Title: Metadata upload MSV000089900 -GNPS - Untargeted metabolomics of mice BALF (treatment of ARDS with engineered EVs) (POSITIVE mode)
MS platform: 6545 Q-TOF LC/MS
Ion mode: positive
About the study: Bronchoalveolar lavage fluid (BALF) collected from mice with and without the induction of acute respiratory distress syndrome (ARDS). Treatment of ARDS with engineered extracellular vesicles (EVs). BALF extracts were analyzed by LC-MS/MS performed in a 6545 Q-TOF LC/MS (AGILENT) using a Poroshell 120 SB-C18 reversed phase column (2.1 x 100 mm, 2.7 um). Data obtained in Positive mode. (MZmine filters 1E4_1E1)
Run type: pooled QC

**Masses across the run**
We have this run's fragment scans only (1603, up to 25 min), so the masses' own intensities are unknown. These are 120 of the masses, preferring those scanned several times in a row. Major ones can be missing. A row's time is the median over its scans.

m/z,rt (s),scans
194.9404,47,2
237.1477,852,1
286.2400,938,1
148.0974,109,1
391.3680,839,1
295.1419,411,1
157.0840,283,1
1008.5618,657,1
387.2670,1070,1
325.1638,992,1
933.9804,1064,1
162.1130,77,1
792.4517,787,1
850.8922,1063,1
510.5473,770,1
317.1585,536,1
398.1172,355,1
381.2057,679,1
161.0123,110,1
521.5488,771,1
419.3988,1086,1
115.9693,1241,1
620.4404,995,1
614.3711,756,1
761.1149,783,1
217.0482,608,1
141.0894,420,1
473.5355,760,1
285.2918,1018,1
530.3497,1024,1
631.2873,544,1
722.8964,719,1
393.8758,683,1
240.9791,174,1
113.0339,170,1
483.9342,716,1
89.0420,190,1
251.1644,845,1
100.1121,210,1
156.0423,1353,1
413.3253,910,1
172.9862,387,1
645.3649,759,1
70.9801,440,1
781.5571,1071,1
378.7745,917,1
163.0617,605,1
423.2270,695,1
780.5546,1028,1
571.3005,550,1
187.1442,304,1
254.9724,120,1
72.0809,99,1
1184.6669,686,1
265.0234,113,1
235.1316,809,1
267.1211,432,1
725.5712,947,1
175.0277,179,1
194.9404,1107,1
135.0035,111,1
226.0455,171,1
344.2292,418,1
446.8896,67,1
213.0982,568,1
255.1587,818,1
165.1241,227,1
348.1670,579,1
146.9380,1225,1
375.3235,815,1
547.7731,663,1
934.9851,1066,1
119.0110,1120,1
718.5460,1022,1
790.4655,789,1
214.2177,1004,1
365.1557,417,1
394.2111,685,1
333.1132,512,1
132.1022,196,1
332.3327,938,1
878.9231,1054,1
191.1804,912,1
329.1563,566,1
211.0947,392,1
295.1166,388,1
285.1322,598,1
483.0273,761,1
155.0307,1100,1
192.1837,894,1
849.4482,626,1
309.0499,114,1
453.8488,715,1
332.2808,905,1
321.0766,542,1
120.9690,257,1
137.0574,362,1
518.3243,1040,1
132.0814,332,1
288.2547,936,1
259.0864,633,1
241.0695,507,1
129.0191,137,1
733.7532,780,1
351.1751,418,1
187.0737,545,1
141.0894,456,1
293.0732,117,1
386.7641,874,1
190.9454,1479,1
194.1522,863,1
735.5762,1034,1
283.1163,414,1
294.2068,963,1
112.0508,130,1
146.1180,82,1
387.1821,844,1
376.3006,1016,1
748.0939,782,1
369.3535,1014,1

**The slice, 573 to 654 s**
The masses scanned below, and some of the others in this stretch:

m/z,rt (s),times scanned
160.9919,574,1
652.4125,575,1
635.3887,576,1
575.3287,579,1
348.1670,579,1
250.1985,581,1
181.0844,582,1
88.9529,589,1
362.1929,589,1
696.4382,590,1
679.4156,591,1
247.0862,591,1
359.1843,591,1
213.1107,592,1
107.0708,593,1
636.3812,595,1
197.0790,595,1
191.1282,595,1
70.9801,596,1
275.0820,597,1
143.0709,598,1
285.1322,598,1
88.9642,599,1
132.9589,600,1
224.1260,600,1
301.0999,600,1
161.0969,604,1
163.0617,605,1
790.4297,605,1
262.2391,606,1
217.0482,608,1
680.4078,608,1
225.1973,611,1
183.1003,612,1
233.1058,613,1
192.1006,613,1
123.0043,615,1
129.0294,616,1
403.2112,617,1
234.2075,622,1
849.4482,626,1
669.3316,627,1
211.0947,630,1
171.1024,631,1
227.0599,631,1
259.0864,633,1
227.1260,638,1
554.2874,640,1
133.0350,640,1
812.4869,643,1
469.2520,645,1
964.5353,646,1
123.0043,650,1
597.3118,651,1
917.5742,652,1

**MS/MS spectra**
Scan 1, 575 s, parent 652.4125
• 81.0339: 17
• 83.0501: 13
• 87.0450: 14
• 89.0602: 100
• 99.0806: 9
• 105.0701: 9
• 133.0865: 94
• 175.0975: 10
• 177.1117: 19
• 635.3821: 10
[M+NH4]+ of C28H58O15; probably HO-PEG14-OH, OCCOCCOCCOCCOCCOCCOCCOCCOCCOCCOCCOCCOCCOCCO or a near isomer. Likely class: Organooxygen compounds.
Possible structures for C28H58O15 [M+NH4]+ (probability):
HO-PEG14-OH, OCCOCCOCCOCCOCCOCCOCCOCCOCCOCCOCCOCCOCCOCCO (0.41)
not listed (0.59)

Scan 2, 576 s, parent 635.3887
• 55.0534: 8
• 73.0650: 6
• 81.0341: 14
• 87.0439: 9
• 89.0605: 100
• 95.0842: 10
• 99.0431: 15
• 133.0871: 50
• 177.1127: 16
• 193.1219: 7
Comes out with scan 1, and the two masses fit one molecule, C28H58O15, as [M+NH4]+ there and [M+H]+ here. Peaks explained: 177.1127 C8H17O4+, 133.0871 C6H13O3+, 89.0605 C4H9O2+, 81.0341 C5H5O+. [M+H]+ of C28H58O15, probably HO-PEG14-OH, OCCOCCOCCOCCOCCOCCOCCOCCOCCOCCOCCOCCOCCOCCO. Likely class: Organooxygen compounds.
Possible structures for C28H58O15 [M+H]+ (probability):
HO-PEG14-OH, OCCOCCOCCOCCOCCOCCOCCOCCOCCOCCOCCOCCOCCOCCO (0.85)
not listed (0.15)

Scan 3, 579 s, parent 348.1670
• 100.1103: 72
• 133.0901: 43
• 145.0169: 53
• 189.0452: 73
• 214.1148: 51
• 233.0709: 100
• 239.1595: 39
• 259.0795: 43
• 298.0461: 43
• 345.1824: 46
Unknown.

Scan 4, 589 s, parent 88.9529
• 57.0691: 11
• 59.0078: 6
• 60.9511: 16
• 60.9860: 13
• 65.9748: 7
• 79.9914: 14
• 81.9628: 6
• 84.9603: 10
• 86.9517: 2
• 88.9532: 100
Likely inorganic or metal-containing ion.

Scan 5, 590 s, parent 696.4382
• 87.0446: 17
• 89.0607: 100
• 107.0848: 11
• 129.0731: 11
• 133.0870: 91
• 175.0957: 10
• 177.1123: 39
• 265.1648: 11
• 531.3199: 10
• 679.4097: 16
Fragment formulas: 133.0870 C6H13O3+, 89.0607 C4H9O2+. [M+NH4]+ of C30H62O16, probably HO-PEG15-OH, OCCOCCOCCOCCOCCOCCOCCOCCOCCOCCOCCOCCOCCOCCOCCO.
Possible structures for C30H62O16 [M+NH4]+ (probability):
HO-PEG15-OH, OCCOCCOCCOCCOCCOCCOCCOCCOCCOCCOCCOCCOCCOCCOCCO (0.85)
not listed (0.15)

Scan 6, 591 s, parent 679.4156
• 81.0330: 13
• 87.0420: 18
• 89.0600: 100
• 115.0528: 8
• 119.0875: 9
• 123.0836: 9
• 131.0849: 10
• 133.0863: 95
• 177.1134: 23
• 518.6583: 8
Elutes with scan 5, and together they fit one molecule, C30H62O16, as [M+NH4]+ there and [M+H]+ here. [M+H]+ of C30H62O16: HO-PEG15-OH, OCCOCCOCCOCCOCCOCCOCCOCCOCCOCCOCCOCCOCCOCCOCCO. This scan alone may not settle the call.
Possible structures for C30H62O16 [M+H]+ (probability):
HO-PEG15-OH, OCCOCCOCCOCCOCCOCCOCCOCCOCCOCCOCCOCCOCCOCCOCCO (0.92)
not listed (0.08)

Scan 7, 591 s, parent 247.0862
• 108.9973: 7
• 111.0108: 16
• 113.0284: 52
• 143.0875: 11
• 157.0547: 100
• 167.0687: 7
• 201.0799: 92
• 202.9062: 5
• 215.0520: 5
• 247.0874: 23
Reads as calcium adduct ion (CaC9H19O5+).

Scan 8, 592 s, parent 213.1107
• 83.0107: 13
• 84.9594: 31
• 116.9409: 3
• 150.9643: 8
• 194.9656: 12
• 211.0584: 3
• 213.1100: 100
Ion formula C9H18NaO4+; adduct and structure open. This ion alone may not settle the call.

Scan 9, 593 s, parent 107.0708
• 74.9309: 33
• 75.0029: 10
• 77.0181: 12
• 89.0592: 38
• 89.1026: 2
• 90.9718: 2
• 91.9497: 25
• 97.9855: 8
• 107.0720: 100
[M+H]+ of C4H10O3, probably Diethylene glycol, OCCOCCO.

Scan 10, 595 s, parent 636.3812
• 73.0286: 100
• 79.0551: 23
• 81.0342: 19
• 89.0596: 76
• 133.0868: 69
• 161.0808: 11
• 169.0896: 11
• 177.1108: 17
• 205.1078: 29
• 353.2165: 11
Fragments: 89.0596 C4H9O2+, 73.0286 C3H5O2+. Ion formula probably C27H58NO15+.
Possible structures for C27H54O15 [M+NH4]+ (probability):
O=C(O)CCOCCOCCOCCOCCOCCOCCOCCOCCOCCOCCOCCOCCO (0.39)
not listed (0.61)

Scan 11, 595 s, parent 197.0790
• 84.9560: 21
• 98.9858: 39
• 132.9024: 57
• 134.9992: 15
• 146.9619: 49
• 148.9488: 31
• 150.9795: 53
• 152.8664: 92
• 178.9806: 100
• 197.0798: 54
Ion formula probably C8H14NaO4+. This ion alone may not settle the call. Much of the strong signal is not assigned to this ion.

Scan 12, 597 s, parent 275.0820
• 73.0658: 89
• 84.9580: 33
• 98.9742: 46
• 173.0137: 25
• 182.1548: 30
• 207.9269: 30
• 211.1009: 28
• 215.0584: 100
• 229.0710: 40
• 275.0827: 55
Unassigned.

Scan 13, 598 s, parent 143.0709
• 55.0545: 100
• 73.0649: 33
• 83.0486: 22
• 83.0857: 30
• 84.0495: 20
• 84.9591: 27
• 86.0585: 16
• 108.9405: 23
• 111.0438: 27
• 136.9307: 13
Assigned ions: 73.0649 C4H9O+, 55.0545 C4H7+. Likely formula C7H10O3 ([M+H]+, ion C7H11O3+).

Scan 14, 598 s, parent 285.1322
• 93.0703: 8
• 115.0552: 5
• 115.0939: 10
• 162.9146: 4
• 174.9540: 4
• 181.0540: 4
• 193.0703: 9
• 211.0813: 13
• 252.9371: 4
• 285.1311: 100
Ion formula C12H22NaO6+; adduct and structure open. This ion alone may not settle the call.

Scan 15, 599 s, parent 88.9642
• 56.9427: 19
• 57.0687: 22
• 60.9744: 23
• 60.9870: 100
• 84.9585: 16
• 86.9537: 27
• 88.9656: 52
Likely inorganic or metal-containing ion.

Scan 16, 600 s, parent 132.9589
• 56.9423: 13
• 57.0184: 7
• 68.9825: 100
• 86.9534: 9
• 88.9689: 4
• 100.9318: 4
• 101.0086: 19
Likely inorganic or metal-containing ion.

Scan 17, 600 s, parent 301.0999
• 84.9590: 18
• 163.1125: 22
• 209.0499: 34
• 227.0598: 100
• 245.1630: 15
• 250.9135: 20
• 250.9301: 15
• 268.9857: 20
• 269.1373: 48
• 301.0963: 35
[M+H]+ of C16H13FN2O3; best candidate, uncertain: Irloxacin, CCn1cc(C(=O)O)c(=O)c2cc(F)c(-n3cccc3)cc21.

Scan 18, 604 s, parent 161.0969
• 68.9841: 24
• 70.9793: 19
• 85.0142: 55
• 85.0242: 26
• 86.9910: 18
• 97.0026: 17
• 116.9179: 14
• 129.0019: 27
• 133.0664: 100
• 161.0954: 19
Ion formula probably C11H13O+. This scan alone may not settle the call. Much of the strong signal is not assigned to this ion.

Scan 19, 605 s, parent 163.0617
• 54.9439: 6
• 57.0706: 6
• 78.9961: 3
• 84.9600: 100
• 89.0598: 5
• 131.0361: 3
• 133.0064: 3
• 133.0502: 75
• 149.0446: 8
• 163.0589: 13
Fragment formulas: 149.0446 C5H9O5+, 133.0502 C5H9O4+, 57.0706 C4H9+. Ion formula probably C6H11O5+. Much of the strong signal is not assigned to this ion.

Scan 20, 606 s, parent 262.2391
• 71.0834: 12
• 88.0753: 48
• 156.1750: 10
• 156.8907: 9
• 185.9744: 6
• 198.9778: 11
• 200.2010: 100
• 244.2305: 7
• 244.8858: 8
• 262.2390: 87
Fragments: 200.2010 C12H26NO+, 88.0753 C4H10NO+. Ion formula probably C14H32NO3+.

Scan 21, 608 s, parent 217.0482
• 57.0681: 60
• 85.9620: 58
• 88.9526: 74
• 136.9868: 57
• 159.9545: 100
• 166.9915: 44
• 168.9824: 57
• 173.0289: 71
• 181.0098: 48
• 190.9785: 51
Likely inorganic or metal-containing ion.

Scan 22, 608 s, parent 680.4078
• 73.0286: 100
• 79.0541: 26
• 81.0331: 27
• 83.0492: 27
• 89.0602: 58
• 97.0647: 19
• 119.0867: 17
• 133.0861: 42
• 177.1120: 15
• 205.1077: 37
Unknown.

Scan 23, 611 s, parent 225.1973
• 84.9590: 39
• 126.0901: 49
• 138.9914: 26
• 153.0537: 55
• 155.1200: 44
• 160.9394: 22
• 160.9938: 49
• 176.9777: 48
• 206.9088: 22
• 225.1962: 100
Ion formula probably C13H25N2O+. This scan alone may not settle the call. Much of the strong signal is not assigned to this ion.

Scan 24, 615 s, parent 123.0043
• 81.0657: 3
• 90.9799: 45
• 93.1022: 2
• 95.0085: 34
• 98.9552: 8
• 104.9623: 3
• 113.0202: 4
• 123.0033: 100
Likely inorganic or metal-containing ion.

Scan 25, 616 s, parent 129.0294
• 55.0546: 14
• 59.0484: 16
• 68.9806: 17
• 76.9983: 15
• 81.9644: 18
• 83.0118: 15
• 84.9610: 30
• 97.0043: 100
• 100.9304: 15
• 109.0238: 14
Likely inorganic or metal-containing ion. This scan alone may not settle the call.

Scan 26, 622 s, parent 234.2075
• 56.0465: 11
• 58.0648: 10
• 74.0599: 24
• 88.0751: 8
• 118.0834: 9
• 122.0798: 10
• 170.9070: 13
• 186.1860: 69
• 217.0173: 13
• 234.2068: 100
Likely formula C12H27NO3 ([M+H]+, ion C12H28NO3+). This scan alone may not settle the call.

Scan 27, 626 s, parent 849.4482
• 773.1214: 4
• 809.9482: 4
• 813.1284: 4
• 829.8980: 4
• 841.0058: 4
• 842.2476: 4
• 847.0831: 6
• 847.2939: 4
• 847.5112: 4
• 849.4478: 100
Ion formula probably C36H74KO19+. This ion alone may not settle the call.

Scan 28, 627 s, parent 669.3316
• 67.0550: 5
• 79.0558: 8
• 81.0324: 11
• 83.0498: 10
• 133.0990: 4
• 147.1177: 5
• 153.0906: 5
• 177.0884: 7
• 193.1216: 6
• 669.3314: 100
No annotation.

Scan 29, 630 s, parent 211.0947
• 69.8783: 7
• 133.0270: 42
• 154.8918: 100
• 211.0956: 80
Ion formula probably C9H16NaO4+.

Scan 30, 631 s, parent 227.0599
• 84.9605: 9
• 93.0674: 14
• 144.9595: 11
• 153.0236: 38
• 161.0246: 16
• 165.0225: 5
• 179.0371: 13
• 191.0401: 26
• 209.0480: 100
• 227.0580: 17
Reads as calcium adduct ion (CaC9H15O4+).

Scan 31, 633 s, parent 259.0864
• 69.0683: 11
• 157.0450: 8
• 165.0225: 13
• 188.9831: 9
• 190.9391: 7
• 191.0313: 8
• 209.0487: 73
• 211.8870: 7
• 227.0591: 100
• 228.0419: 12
Likely metal adduct ion.

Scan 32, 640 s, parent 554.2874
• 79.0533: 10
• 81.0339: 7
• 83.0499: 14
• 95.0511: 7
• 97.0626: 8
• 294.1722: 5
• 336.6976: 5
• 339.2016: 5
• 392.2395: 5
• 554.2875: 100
No confident match or formula.

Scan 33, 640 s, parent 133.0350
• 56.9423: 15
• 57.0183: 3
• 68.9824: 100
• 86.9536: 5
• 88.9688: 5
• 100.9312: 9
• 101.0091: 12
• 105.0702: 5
Reads as magnesium adduct ion (MgC3H9O4+).

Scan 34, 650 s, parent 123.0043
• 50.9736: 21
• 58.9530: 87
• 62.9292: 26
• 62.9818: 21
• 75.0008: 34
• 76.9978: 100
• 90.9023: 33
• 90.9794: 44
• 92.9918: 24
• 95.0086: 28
Likely inorganic or metal-containing ion. This scan alone may not settle the call.

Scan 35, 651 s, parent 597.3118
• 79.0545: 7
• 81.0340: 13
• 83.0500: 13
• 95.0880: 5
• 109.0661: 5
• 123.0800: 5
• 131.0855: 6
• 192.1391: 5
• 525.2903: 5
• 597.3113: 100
Not annotated.

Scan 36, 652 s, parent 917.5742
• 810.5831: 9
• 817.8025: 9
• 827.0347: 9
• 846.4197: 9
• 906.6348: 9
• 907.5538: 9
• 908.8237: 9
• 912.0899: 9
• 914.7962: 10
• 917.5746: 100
Ion formula probably C40H86NO21+. What was isolated is the M+1 isotope of that ion.

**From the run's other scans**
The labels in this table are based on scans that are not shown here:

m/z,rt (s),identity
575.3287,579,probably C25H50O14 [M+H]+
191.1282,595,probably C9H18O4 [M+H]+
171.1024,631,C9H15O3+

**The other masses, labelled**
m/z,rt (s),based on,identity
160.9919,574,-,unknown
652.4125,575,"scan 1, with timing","probably [M+NH4]+ of the molecule that gives 635.3887 (likely HO-PEG14-OH), usually a lab contaminant"
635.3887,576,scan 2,"likely HO-PEG14-OH, C28H58O15 [M+H]+, usually a lab contaminant"
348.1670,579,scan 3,unknown
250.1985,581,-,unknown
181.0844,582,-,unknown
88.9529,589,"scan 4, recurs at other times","probably an inorganic or metal-containing ion (perhaps background, or a peak's tail)"
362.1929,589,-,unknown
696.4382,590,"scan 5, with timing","probably [M+NH4]+ of the molecule that gives 679.4156 (likely HO-PEG15-OH), usually a lab contaminant"
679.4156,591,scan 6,"likely HO-PEG15-OH, C30H62O16 [M+H]+, usually a lab contaminant"
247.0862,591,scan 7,probably a calcium adduct ion
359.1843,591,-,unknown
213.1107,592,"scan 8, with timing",probably [M+Na]+ of the molecule that gives 191.1282 (C9H18O4)
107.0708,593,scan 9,"likely Diethylene glycol, C4H10O3 [M+H]+, usually a lab contaminant"
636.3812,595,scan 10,tentatively C27H58NO15+
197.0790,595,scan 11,tentatively C8H14NaO4+ (the spectrum may be mixed)
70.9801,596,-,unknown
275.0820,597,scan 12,unknown
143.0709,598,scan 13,probably C7H10O3 [M+H]+
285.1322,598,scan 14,probably C12H22NaO6+
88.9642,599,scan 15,probably an inorganic or metal-containing ion
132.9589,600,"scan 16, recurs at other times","probably an inorganic or metal-containing ion (perhaps background, or a peak's tail)"
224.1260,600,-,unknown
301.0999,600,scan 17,"tentatively Irloxacin, C16H13FN2O3 [M+H]+"
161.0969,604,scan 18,tentatively C11H13O+ (the spectrum may be mixed)
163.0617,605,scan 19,tentatively C6H11O5+ (the spectrum may be mixed)
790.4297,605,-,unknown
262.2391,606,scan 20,tentatively C14H32NO3+
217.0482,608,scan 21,probably an inorganic or metal-containing ion
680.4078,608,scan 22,unknown
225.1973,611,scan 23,tentatively C13H25N2O+ (the spectrum may be mixed)
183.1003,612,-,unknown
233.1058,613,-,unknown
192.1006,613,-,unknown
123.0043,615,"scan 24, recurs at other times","probably an inorganic or metal-containing ion (perhaps background, or a peak's tail)"
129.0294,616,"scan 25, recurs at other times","probably an inorganic or metal-containing ion (perhaps background, or a peak's tail)"
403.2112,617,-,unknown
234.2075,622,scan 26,probably C12H27NO3 [M+H]+
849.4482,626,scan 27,tentatively C36H74KO19+
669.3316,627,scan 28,unknown
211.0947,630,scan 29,tentatively C9H16NaO4+
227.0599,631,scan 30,probably a calcium adduct ion
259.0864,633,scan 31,probably a metal adduct ion
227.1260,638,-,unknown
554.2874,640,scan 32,unknown
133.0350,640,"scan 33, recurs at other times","probably a magnesium adduct ion (perhaps background, or a peak's tail)"
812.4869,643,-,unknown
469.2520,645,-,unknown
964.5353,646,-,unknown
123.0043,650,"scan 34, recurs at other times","probably an inorganic or metal-containing ion (perhaps background, or a peak's tail)"
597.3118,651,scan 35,unknown
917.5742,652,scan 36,perhaps an isotope peak of C40H86NO21+

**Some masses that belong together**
- At 576 s, 2 masses probably come from one molecule, likely HO-PEG14-OH (C28H58O15), usually a lab contaminant: 635.3887 [M+H]+ and 652.4125 [M+NH4]+.
- At 591 s, 2 masses probably come from one molecule, likely HO-PEG15-OH (C30H62O16), usually a lab contaminant: 679.4156 [M+H]+ and 696.4382 [M+NH4]+.
- At 595 s, 2 masses probably come from one molecule, C9H18O4: 191.1282 [M+H]+ and 213.1107 [M+Na]+.